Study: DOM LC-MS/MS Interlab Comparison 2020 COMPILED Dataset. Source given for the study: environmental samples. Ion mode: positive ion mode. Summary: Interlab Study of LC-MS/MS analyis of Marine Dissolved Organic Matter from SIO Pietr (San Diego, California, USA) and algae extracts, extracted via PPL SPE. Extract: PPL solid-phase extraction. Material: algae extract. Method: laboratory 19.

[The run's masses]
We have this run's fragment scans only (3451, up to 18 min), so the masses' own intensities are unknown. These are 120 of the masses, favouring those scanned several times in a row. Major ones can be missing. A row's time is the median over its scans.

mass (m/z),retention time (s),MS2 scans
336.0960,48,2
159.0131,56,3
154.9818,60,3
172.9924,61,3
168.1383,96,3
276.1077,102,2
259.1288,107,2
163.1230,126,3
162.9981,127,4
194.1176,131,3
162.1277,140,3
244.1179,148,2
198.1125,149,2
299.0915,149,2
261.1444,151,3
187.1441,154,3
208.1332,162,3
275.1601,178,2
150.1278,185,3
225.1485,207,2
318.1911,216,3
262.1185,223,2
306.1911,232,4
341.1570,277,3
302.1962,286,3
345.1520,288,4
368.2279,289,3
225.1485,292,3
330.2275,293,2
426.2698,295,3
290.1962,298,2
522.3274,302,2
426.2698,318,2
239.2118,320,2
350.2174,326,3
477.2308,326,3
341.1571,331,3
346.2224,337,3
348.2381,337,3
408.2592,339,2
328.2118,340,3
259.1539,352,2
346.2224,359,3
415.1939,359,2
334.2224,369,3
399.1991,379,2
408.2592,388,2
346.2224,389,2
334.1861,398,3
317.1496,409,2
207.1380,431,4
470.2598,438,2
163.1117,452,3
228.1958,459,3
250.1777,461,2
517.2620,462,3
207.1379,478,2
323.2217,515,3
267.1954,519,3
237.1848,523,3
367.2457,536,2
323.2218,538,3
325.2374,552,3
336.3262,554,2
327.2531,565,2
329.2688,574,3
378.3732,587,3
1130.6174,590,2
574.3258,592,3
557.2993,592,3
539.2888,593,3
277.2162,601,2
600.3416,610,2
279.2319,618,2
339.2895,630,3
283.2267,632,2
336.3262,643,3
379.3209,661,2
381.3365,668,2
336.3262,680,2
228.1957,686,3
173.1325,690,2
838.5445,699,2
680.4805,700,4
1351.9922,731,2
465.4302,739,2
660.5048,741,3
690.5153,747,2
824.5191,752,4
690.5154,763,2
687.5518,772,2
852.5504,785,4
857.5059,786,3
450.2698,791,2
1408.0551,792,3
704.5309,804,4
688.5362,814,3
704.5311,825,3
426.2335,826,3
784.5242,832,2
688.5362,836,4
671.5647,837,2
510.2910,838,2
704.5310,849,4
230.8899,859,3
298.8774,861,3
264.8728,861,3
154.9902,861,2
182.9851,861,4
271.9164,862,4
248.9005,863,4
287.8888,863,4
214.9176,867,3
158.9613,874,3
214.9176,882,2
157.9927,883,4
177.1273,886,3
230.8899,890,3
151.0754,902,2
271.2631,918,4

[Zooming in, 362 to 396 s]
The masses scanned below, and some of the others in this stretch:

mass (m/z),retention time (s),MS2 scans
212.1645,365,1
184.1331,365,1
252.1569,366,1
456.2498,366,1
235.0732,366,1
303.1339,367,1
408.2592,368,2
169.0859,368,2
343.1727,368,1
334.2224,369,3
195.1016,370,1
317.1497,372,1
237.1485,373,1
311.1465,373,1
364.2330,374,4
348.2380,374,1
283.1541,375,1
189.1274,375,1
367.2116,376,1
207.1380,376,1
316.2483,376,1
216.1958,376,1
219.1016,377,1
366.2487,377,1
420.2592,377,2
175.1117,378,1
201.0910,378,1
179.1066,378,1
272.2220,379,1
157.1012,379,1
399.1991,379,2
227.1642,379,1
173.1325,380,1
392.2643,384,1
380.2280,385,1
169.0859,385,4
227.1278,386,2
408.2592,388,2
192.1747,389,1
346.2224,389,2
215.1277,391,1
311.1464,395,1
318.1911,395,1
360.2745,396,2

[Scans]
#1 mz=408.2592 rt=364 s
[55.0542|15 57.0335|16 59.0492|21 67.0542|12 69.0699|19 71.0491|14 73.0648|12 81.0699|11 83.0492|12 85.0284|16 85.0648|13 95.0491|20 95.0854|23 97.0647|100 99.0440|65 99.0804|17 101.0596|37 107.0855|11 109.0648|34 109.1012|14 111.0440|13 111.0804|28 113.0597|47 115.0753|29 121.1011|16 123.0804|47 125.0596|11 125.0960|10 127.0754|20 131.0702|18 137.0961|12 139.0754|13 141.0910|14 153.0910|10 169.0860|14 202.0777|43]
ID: Likely formula C19H34O8 ([M+NH4]+, ion C19H38NO8+). Confidence 0.95.
Peak assignments:
  55.0542 C4H7+
  57.0335 C3H5O+
  59.0492 C3H7O+
  67.0542 C5H7+
  69.0699 C5H9+
  71.0491 C4H7O+
  73.0648 C4H9O+
  81.0699 C6H9+
  83.0492 C5H7O+
  85.0284 C4H5O2+
  85.0648 C5H9O+
  95.0491 C6H7O+
  95.0854 C7H11+
  97.0647 C6H9O+
  99.0440 C5H7O2+
  99.0804 C6H11O+
  101.0596 C5H9O2+
  107.0855 C8H11+
  109.0648 C7H9O+
  109.1012 C8H13+
  111.0440 C6H7O2+
  111.0804 C7H11O+
  113.0597 C6H9O2+
  115.0753 C6H11O2+
  125.0596 C7H9O2+
  127.0754 C7H11O2+
  131.0702 C6H11O3+
  139.0754 C8H11O2+
  141.0910 C8H13O2+
  153.0910 C9H13O2+
  169.0860 C9H13O3+

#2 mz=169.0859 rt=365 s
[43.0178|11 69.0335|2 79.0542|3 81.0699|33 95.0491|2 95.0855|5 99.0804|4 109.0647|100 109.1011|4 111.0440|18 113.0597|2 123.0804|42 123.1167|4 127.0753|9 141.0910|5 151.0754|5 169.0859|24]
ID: Composition C9H13O3+; not identified further. Confidence 1.00.
Peak assignments:
  43.0178 C2H3O+ loss of C7H10O2
  81.0699 C6H9+ loss of C3H4O3
  95.0855 C7H11+ loss of C2H2O3
  109.0647 C7H9O+ loss of C2H4O2
  111.0440 C6H7O2+ loss of C3H6O
  127.0753 C7H11O2+ loss of C2H2O
  141.0910 C8H13O2+ loss of CO
  151.0754 C9H11O2+ loss of H2O
  169.0859 C9H13O3+ precursor

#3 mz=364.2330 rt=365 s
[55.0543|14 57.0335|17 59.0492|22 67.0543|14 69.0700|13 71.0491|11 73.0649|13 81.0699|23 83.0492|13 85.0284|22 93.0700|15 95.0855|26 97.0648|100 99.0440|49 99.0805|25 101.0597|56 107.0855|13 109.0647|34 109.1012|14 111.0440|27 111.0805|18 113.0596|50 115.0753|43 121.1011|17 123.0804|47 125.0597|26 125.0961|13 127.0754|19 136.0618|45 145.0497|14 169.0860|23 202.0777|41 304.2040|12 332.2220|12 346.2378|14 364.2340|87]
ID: Likely formula C17H30O7 ([M+NH4]+, ion C17H34NO7+). Confidence 0.96.
Peak assignments:
  55.0543 C4H7+
  57.0335 C3H5O+
  59.0492 C3H7O+
  67.0543 C5H7+
  69.0700 C5H9+
  71.0491 C4H7O+
  73.0649 C4H9O+
  81.0699 C6H9+
  83.0492 C5H7O+
  85.0284 C4H5O2+
  93.0700 C7H9+
  95.0855 C7H11+
  97.0648 C6H9O+
  99.0440 C5H7O2+
  99.0805 C6H11O+
  101.0597 C5H9O2+
  107.0855 C8H11+
  109.0647 C7H9O+
  109.1012 C8H13+
  111.0440 C6H7O2+
  111.0805 C7H11O+
  113.0596 C6H9O2+
  115.0753 C6H11O2+
  125.0597 C7H9O2+
  127.0754 C7H11O2+
  145.0497 C6H9O4+
  169.0860 C9H13O3+
  364.2340 C17H34NO7+ precursor

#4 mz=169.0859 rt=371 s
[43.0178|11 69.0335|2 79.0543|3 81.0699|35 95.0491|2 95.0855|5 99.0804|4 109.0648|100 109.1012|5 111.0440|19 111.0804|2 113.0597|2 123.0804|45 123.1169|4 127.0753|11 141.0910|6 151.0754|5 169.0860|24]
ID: Composition C9H13O3+; not identified further. Confidence 1.00.
Peak assignments:
  43.0178 C2H3O+ loss of C7H10O2
  81.0699 C6H9+ loss of C3H4O3
  95.0855 C7H11+ loss of C2H2O3
  99.0804 C6H11O+ loss of C3H2O2
  109.0648 C7H9O+ loss of C2H4O2
  111.0440 C6H7O2+ loss of C3H6O
  127.0753 C7H11O2+ loss of C2H2O
  141.0910 C8H13O2+ loss of CO
  151.0754 C9H11O2+ loss of H2O
  169.0860 C9H13O3+ precursor

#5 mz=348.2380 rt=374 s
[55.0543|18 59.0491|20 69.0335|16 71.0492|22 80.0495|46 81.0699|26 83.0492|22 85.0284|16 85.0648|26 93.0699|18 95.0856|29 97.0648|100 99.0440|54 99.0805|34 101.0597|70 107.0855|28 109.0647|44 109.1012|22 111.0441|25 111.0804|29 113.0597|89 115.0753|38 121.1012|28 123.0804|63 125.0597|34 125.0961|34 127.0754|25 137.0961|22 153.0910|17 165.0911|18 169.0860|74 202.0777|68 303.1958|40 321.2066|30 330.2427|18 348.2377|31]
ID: Tentative composition C17H34NO6+. Another ion of the same compound would help confirm this. Confidence 0.90.
Peak assignments:
  55.0543 C4H7+
  59.0491 C3H7O+
  69.0335 C4H5O+
  71.0492 C4H7O+
  80.0495 C5H6N+
  81.0699 C6H9+
  83.0492 C5H7O+
  85.0284 C4H5O2+
  85.0648 C5H9O+
  93.0699 C7H9+
  95.0856 C7H11+
  97.0648 C6H9O+
  99.0440 C5H7O2+
  99.0805 C6H11O+
  101.0597 C5H9O2+
  107.0855 C8H11+
  109.0647 C7H9O+
  109.1012 C8H13+
  111.0441 C6H7O2+
  111.0804 C7H11O+
  113.0597 C6H9O2+
  115.0753 C6H11O2+
  125.0597 C7H9O2+
  127.0754 C7H11O2+
  153.0910 C9H13O2+
  165.0911 C10H13O2+
  169.0860 C9H13O3+
  348.2377 C17H34NO6+ precursor

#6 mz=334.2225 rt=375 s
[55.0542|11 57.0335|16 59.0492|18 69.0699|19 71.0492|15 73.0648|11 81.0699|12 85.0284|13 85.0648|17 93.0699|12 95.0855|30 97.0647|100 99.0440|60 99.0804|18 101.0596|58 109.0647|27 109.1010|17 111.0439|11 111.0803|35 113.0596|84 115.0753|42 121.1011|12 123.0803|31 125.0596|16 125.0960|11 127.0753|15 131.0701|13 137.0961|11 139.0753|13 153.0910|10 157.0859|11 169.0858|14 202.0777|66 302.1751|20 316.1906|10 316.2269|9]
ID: Likely formula C16H28O6 ([M+NH4]+, ion C16H32NO6+). Confidence 0.94.
Peak assignments:
  55.0542 C4H7+
  57.0335 C3H5O+
  59.0492 C3H7O+
  69.0699 C5H9+
  71.0492 C4H7O+
  73.0648 C4H9O+
  81.0699 C6H9+
  85.0284 C4H5O2+
  85.0648 C5H9O+
  93.0699 C7H9+
  95.0855 C7H11+
  97.0647 C6H9O+
  99.0440 C5H7O2+
  99.0804 C6H11O+
  101.0596 C5H9O2+
  109.0647 C7H9O+
  109.1010 C8H13+
  111.0439 C6H7O2+
  111.0803 C7H11O+
  113.0596 C6H9O2+
  115.0753 C6H11O2+
  125.0596 C7H9O2+
  127.0753 C7H11O2+
  131.0701 C6H11O3+
  139.0753 C8H11O2+
  153.0910 C9H13O2+
  157.0859 C8H13O3+ loss of C8H19NO3
  169.0858 C9H13O3+

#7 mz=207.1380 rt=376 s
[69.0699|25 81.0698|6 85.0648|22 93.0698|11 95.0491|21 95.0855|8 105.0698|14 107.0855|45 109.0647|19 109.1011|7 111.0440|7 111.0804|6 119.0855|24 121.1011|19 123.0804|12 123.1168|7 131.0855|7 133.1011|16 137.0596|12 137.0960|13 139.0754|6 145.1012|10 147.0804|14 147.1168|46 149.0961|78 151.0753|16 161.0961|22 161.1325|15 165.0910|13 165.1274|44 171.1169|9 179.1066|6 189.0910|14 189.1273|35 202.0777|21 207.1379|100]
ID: Composition C13H19O2+; not identified further. Confidence 1.00.
Possible structures for C13H18O2 [M+H]+ (probability):
  4-Oxo-b-ionone, CC(=O)C=CC1=C(C)C(=O)CCC1(C)C (0.11)
  3,5,5-trimethyl-4-[(E)-3-oxobut-1-enyl]cyclohex-2-en-1-one, CC(=O)C=CC1C(C)=CC(=O)CC1(C)C (0.06)
  other (0.83)
Peak assignments:
  69.0699 C5H9+ loss of C8H10O2
  81.0698 C6H9+ loss of C7H10O2
  85.0648 C5H9O+ loss of C8H10O
  93.0698 C7H9+ loss of C6H10O2
  95.0491 C6H7O+ loss of C7H12O
  95.0855 C7H11+ loss of C6H8O2
  105.0698 C8H9+ loss of C5H10O2
  107.0855 C8H11+ loss of C5H8O2
  109.0647 C7H9O+ loss of C6H10O
  109.1011 C8H13+ loss of C5H6O2
  111.0440 C6H7O2+ loss of C7H12
  111.0804 C7H11O+ loss of C6H8O
  119.0855 C9H11+ loss of C4H8O2
  131.0855 C10H11+ loss of C3H8O2
  133.1011 C10H13+ loss of C3H6O2
  137.0596 C8H9O2+ loss of C5H10
  139.0754 C8H11O2+ loss of C5H8
  145.1012 C11H13+ loss of C2H6O2
  147.0804 C10H11O+ loss of C3H8O
  147.1168 C11H15+ loss of C2H4O2
  149.0961 C10H13O+ loss of C3H6O
  151.0753 C9H11O2+ loss of C4H8
  161.0961 C11H13O+ loss of C2H6O
  161.1325 C12H17+ loss of CH2O2
  165.0910 C10H13O2+ loss of C3H6
  165.1274 C11H17O+ loss of C2H2O
  171.1169 C13H15+ loss of 2 H2O
  179.1066 C11H15O2+ loss of C2H4
  189.1273 C13H17O+ loss of H2O
  207.1379 C13H19O2+ precursor

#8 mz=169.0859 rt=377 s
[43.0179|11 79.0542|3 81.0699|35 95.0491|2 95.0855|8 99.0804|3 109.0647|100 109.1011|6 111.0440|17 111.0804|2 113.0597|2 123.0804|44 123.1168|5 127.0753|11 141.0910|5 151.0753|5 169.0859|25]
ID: Composition C9H13O3+; not identified further. Confidence 1.00.
Peak assignments:
  43.0179 C2H3O+ loss of C7H10O2
  81.0699 C6H9+ loss of C3H4O3
  95.0855 C7H11+ loss of C2H2O3
  109.0647 C7H9O+ loss of C2H4O2
  111.0440 C6H7O2+ loss of C3H6O
  127.0753 C7H11O2+ loss of C2H2O
  141.0910 C8H13O2+ loss of CO
  151.0753 C9H11O2+ loss of H2O
  169.0859 C9H13O3+ precursor

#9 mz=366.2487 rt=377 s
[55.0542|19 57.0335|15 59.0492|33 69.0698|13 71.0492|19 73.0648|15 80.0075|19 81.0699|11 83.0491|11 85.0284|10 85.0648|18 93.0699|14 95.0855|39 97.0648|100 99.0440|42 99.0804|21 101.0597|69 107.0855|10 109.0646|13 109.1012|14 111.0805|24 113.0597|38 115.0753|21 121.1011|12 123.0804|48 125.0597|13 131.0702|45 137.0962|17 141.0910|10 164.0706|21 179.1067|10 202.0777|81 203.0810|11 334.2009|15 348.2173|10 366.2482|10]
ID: Composition C17H36NO7+; not identified further. Confidence 0.94.
Peak assignments:
  55.0542 C4H7+
  57.0335 C3H5O+
  59.0492 C3H7O+
  69.0698 C5H9+
  71.0492 C4H7O+
  73.0648 C4H9O+
  81.0699 C6H9+
  83.0491 C5H7O+
  85.0284 C4H5O2+
  85.0648 C5H9O+
  93.0699 C7H9+
  95.0855 C7H11+
  97.0648 C6H9O+
  99.0440 C5H7O2+
  99.0804 C6H11O+
  101.0597 C5H9O2+
  107.0855 C8H11+
  109.0646 C7H9O+
  109.1012 C8H13+
  111.0805 C7H11O+
  113.0597 C6H9O2+
  115.0753 C6H11O2+
  125.0597 C7H9O2+
  131.0702 C6H11O3+
  141.0910 C8H13O2+
  164.0706 C9H10NO2+
  179.1067 C11H15O2+
  366.2482 C17H36NO7+ precursor

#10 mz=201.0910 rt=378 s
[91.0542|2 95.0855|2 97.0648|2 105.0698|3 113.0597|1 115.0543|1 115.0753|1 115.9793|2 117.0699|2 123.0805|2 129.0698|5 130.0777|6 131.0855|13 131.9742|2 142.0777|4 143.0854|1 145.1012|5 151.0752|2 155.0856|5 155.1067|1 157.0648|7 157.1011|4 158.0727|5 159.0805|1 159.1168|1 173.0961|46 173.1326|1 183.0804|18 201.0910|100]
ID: Composition C13H13O2+; not identified further. Confidence 1.00.
Peak assignments:
  97.0648 C6H9O+ loss of C7H4O
  105.0698 C8H9+ loss of C5H4O2
  117.0699 C9H9+ loss of C4H4O2
  129.0698 C10H9+ loss of C3H4O2
  130.0777 C10H10+•
  131.0855 C10H11+ loss of C3H2O2
  145.1012 C11H13+ loss of C2O2
  155.0856 C12H11+ loss of CH2O2
  157.0648 C11H9O+ loss of C2H4O
  157.1011 C12H13+ loss of CO2
  158.0727 C11H10O+•
  173.0961 C12H13O+ loss of CO
  183.0804 C13H11O+ loss of H2O
  201.0910 C13H13O2+ precursor

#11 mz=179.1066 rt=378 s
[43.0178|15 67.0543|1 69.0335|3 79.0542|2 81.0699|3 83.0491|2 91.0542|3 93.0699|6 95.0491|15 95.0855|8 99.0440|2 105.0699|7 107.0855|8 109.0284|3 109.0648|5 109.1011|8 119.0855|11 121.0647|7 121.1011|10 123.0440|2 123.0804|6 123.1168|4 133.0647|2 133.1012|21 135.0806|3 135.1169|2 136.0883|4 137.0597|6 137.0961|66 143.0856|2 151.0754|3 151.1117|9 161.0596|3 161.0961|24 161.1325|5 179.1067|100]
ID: Composition C11H15O2+; not identified further. Confidence 1.00. Likely class: Organooxygen compounds.
Peak assignments:
  43.0178 C2H3O+ loss of C9H12O
  69.0335 C4H5O+ loss of C7H10O
  81.0699 C6H9+ loss of C5H6O2
  91.0542 C7H7+ loss of C4H8O2
  93.0699 C7H9+ loss of C4H6O2
  95.0491 C6H7O+ loss of C5H8O
  95.0855 C7H11+ loss of C4H4O2
  105.0699 C8H9+ loss of C3H6O2
  107.0855 C8H11+ loss of C3H4O2
  109.0284 C6H5O2+ loss of C5H10
  109.0648 C7H9O+ loss of C4H6O
  109.1011 C8H13+ loss of C3H2O2
  119.0855 C9H11+ loss of C2H4O2
  121.0647 C8H9O+ loss of C3H6O
  133.1012 C10H13+ loss of CH2O2
  135.0806 C9H11O+ loss of C2H4O
  137.0597 C8H9O2+ loss of C3H6
  151.0754 C9H11O2+ loss of C2H4
  151.1117 C10H15O+ loss of CO
  161.0961 C11H13O+ loss of H2O
  179.1067 C11H15O2+ precursor

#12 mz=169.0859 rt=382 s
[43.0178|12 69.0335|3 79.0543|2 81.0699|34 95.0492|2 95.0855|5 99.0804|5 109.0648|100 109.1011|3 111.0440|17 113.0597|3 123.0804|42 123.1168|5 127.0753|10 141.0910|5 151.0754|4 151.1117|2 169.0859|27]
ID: Composition C9H13O3+; not identified further. Confidence 1.00.
Peak assignments:
  43.0178 C2H3O+ loss of C7H10O2
  81.0699 C6H9+ loss of C3H4O3
  95.0855 C7H11+ loss of C2H2O3
  99.0804 C6H11O+ loss of C3H2O2
  109.0648 C7H9O+ loss of C2H4O2
  111.0440 C6H7O2+ loss of C3H6O
  127.0753 C7H11O2+ loss of C2H2O
  141.0910 C8H13O2+ loss of CO
  151.0754 C9H11O2+ loss of H2O
  169.0859 C9H13O3+ precursor

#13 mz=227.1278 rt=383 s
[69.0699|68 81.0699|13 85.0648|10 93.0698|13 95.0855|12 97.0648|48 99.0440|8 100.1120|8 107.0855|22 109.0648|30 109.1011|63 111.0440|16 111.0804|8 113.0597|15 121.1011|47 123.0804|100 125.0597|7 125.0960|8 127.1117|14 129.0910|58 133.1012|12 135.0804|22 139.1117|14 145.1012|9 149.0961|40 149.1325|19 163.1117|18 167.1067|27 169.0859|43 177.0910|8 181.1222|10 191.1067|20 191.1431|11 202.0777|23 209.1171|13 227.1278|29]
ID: Likely formula C12H18O4 ([M+H]+, ion C12H19O4+). Confidence 0.83.
Peak assignments:
  69.0699 C5H9+ loss of C7H10O4
  81.0699 C6H9+ loss of C6H10O4
  85.0648 C5H9O+ loss of C7H10O3
  93.0698 C7H9+ loss of C5H10O4
  95.0855 C7H11+ loss of C5H8O4
  97.0648 C6H9O+ loss of C6H10O3
  99.0440 C5H7O2+ loss of C7H12O2
  107.0855 C8H11+ loss of C4H8O4
  109.0648 C7H9O+ loss of C5H10O3
  109.1011 C8H13+ loss of C4H6O4
  111.0440 C6H7O2+ loss of C6H12O2
  111.0804 C7H11O+ loss of C5H8O3
  113.0597 C6H9O2+ loss of C6H10O2
  125.0597 C7H9O2+ loss of C5H10O2
  127.1117 C8H15O+ loss of C4H4O3
  129.0910 C7H13O2+ loss of C5H6O2
  133.1012 C10H13+ loss of C2H6O4
  135.0804 C9H11O+ loss of C3H8O3
  139.1117 C9H15O+ loss of C3H4O3
  145.1012 C11H13+
  149.0961 C10H13O+ loss of C2H6O3
  149.1325 C11H17+ loss of CH2O4
  163.1117 C11H15O+ loss of CH2O2 + H2O
  167.1067 C10H15O2+ loss of C2H4O2
  169.0859 C9H13O3+ loss of C3H6O
  177.0910 C11H13O2+
  181.1222 C11H17O2+ loss of CH2O2
  191.1067 C12H15O2+ loss of 2 H2O
  209.1171 C12H17O3+ loss of H2O
  227.1278 C12H19O4+ precursor

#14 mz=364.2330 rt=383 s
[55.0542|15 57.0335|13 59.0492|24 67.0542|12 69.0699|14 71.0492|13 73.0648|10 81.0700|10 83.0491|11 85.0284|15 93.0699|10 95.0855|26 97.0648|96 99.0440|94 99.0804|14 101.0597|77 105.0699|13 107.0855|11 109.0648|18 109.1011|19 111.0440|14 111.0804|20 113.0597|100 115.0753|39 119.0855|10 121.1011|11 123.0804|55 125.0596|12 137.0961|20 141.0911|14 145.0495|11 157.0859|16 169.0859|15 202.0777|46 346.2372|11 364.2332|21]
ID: Likely formula C17H30O7 ([M+NH4]+, ion C17H34NO7+). Confidence 0.97.
Peak assignments:
  55.0542 C4H7+
  57.0335 C3H5O+
  59.0492 C3H7O+
  67.0542 C5H7+
  69.0699 C5H9+
  71.0492 C4H7O+
  73.0648 C4H9O+
  81.0700 C6H9+
  83.0491 C5H7O+
  85.0284 C4H5O2+
  93.0699 C7H9+
  95.0855 C7H11+
  97.0648 C6H9O+
  99.0440 C5H7O2+
  99.0804 C6H11O+
  101.0597 C5H9O2+
  105.0699 C8H9+
  107.0855 C8H11+
  109.0648 C7H9O+
  109.1011 C8H13+
  111.0440 C6H7O2+
  111.0804 C7H11O+
  113.0597 C6H9O2+
  115.0753 C6H11O2+
  119.0855 C9H11+
  125.0596 C7H9O2+
  141.0911 C8H13O2+
  145.0495 C6H9O4+
  157.0859 C8H13O3+
  169.0859 C9H13O3+
  364.2332 C17H34NO7+ precursor

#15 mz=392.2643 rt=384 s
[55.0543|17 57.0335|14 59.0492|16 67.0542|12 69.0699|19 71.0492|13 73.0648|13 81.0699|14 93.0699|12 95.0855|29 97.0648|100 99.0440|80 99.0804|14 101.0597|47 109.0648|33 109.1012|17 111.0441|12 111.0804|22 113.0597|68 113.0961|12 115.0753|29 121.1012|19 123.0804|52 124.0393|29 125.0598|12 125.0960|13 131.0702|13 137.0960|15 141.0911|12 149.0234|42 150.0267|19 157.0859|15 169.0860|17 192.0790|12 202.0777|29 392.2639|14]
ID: Composition C19H38NO7+; not identified further. Confidence 0.95.
Peak assignments:
  55.0543 C4H7+
  57.0335 C3H5O+
  59.0492 C3H7O+
  67.0542 C5H7+
  69.0699 C5H9+
  71.0492 C4H7O+
  73.0648 C4H9O+
  81.0699 C6H9+
  93.0699 C7H9+
  95.0855 C7H11+
  97.0648 C6H9O+
  99.0440 C5H7O2+
  99.0804 C6H11O+
  101.0597 C5H9O2+
  109.0648 C7H9O+
  109.1012 C8H13+
  111.0441 C6H7O2+
  111.0804 C7H11O+
  113.0597 C6H9O2+
  113.0961 C7H13O+
  115.0753 C6H11O2+
  125.0598 C7H9O2+
  131.0702 C6H11O3+
  141.0911 C8H13O2+
  149.0234 C8H5O3+
  157.0859 C8H13O3+
  169.0860 C9H13O3+
  192.0790 C11H12O3+•
  392.2639 C19H38NO7+ precursor

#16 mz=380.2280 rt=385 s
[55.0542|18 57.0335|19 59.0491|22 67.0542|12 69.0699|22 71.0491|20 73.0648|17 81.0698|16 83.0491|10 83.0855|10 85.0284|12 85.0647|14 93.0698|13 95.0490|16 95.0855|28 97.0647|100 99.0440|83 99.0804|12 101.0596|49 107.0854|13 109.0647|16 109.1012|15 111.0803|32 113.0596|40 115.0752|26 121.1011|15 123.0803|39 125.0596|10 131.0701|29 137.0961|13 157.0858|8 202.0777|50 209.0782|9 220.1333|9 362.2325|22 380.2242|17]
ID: Likely formula C17H30O8 ([M+NH4]+, ion C17H34NO8+). Confidence 0.95.
Peak assignments:
  55.0542 C4H7+
  57.0335 C3H5O+
  59.0491 C3H7O+
  67.0542 C5H7+
  69.0699 C5H9+
  71.0491 C4H7O+
  73.0648 C4H9O+
  81.0698 C6H9+
  83.0491 C5H7O+
  83.0855 C6H11+
  85.0284 C4H5O2+
  85.0647 C5H9O+
  93.0698 C7H9+
  95.0490 C6H7O+
  95.0855 C7H11+
  97.0647 C6H9O+
  99.0440 C5H7O2+
  99.0804 C6H11O+
  101.0596 C5H9O2+
  107.0854 C8H11+
  109.0647 C7H9O+
  109.1012 C8H13+
  111.0803 C7H11O+
  113.0596 C6H9O2+
  115.0752 C6H11O2+
  125.0596 C7H9O2+
  131.0701 C6H11O3+
  157.0858 C8H13O3+
  380.2242 C17H34NO8+ precursor

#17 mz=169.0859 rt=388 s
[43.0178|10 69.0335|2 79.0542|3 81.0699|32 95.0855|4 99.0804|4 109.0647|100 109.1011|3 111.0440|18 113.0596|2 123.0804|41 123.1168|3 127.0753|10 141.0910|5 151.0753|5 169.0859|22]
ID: Composition C9H13O3+; not identified further. Confidence 1.00.
Peak assignments:
  43.0178 C2H3O+ loss of C7H10O2
  81.0699 C6H9+ loss of C3H4O3
  95.0855 C7H11+ loss of C2H2O3
  109.0647 C7H9O+ loss of C2H4O2
  111.0440 C6H7O2+ loss of C3H6O
  127.0753 C7H11O2+ loss of C2H2O
  141.0910 C8H13O2+ loss of CO
  151.0753 C9H11O2+ loss of H2O
  169.0859 C9H13O3+ precursor

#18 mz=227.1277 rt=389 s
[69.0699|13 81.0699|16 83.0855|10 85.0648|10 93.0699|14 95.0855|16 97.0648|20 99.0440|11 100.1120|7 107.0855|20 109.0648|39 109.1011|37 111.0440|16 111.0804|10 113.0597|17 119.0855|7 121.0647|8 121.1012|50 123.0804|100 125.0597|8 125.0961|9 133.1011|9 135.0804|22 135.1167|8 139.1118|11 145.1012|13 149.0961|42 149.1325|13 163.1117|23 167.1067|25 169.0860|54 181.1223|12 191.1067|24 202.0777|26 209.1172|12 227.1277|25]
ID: Likely formula C12H18O4 ([M+H]+, ion C12H19O4+). Confidence 0.83.
Peak assignments:
  69.0699 C5H9+ loss of C7H10O4
  81.0699 C6H9+ loss of C6H10O4
  83.0855 C6H11+ loss of C6H8O4
  85.0648 C5H9O+ loss of C7H10O3
  93.0699 C7H9+ loss of C5H10O4
  95.0855 C7H11+ loss of C5H8O4
  97.0648 C6H9O+ loss of C6H10O3
  99.0440 C5H7O2+ loss of C7H12O2
  107.0855 C8H11+ loss of C4H8O4
  109.0648 C7H9O+ loss of C5H10O3
  109.1011 C8H13+ loss of C4H6O4
  111.0440 C6H7O2+ loss of C6H12O2
  111.0804 C7H11O+ loss of C5H8O3
  113.0597 C6H9O2+ loss of C6H10O2
  119.0855 C9H11+ loss of C3H8O4
  121.0647 C8H9O+ loss of C4H10O3
  125.0597 C7H9O2+ loss of C5H10O2
  133.1011 C10H13+ loss of C2H6O4
  135.0804 C9H11O+ loss of C3H8O3
  135.1167 C10H15+ loss of C2H4O4
  139.1118 C9H15O+ loss of C3H4O3
  145.1012 C11H13+
  149.0961 C10H13O+ loss of C2H6O3
  149.1325 C11H17+ loss of CH2O4
  163.1117 C11H15O+ loss of CH2O2 + H2O
  167.1067 C10H15O2+ loss of C2H4O2
  169.0860 C9H13O3+ loss of C3H6O
  181.1223 C11H17O2+ loss of CH2O2
  191.1067 C12H15O2+ loss of 2 H2O
  209.1172 C12H17O3+ loss of H2O
  227.1277 C12H19O4+ precursor

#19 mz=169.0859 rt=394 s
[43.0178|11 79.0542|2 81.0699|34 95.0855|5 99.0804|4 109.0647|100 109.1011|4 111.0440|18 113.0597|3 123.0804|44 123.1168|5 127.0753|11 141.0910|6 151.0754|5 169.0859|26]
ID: Composition C9H13O3+; not identified further. Confidence 1.00.
Peak assignments:
  43.0178 C2H3O+ loss of C7H10O2
  81.0699 C6H9+ loss of C3H4O3
  95.0855 C7H11+ loss of C2H2O3
  99.0804 C6H11O+ loss of C3H2O2
  109.0647 C7H9O+ loss of C2H4O2
  111.0440 C6H7O2+ loss of C3H6O
  127.0753 C7H11O2+ loss of C2H2O
  141.0910 C8H13O2+ loss of CO
  151.0754 C9H11O2+ loss of H2O
  169.0859 C9H13O3+ precursor

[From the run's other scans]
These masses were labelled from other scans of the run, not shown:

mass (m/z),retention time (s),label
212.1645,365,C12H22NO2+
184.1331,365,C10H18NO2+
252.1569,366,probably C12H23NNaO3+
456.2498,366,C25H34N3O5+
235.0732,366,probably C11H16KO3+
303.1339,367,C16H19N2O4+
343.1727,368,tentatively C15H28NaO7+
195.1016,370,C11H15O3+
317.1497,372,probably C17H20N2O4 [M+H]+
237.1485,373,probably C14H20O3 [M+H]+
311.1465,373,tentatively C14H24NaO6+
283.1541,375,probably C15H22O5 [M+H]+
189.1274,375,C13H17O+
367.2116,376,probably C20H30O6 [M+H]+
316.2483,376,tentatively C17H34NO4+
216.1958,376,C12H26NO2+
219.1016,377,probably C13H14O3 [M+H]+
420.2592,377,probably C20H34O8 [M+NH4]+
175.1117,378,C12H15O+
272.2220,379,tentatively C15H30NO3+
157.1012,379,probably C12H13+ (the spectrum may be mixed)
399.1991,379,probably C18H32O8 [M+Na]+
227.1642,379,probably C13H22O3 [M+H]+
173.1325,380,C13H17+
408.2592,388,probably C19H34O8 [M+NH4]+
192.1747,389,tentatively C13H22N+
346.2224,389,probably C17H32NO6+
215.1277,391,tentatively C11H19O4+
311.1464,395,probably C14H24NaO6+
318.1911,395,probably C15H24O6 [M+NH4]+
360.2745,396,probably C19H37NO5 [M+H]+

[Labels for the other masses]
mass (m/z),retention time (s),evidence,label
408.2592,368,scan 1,probably C19H34O8 [M+NH4]+
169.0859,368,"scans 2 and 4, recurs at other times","C9H13O3+ (perhaps background, or a peak's tail)"
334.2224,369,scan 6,probably C16H28O6 [M+NH4]+
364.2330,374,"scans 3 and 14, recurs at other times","probably C17H30O7 [M+NH4]+ (perhaps background, or a peak's tail)"
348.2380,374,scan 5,tentatively C17H34NO6+
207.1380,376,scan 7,C13H19O2+
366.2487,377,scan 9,C17H36NO7+
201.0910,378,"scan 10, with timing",probably [M+H-H2O]+ of the molecule that gives 219.1016 (C13H14O3)
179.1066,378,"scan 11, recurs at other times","C11H15O2+ (perhaps background, or a peak's tail)"
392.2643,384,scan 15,C19H38NO7+
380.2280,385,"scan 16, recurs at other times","probably C17H30O8 [M+NH4]+ (perhaps background, or a peak's tail)"
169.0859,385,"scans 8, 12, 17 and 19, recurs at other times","C9H13O3+ (perhaps background, or a peak's tail)"
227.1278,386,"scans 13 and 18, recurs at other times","probably C12H18O4 [M+H]+ (perhaps background, or a peak's tail)"

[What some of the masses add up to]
- At 377 s, 2 masses probably come from one molecule, C13H14O3: 219.1016 [M+H]+ and 201.0910 [M+H-H2O]+.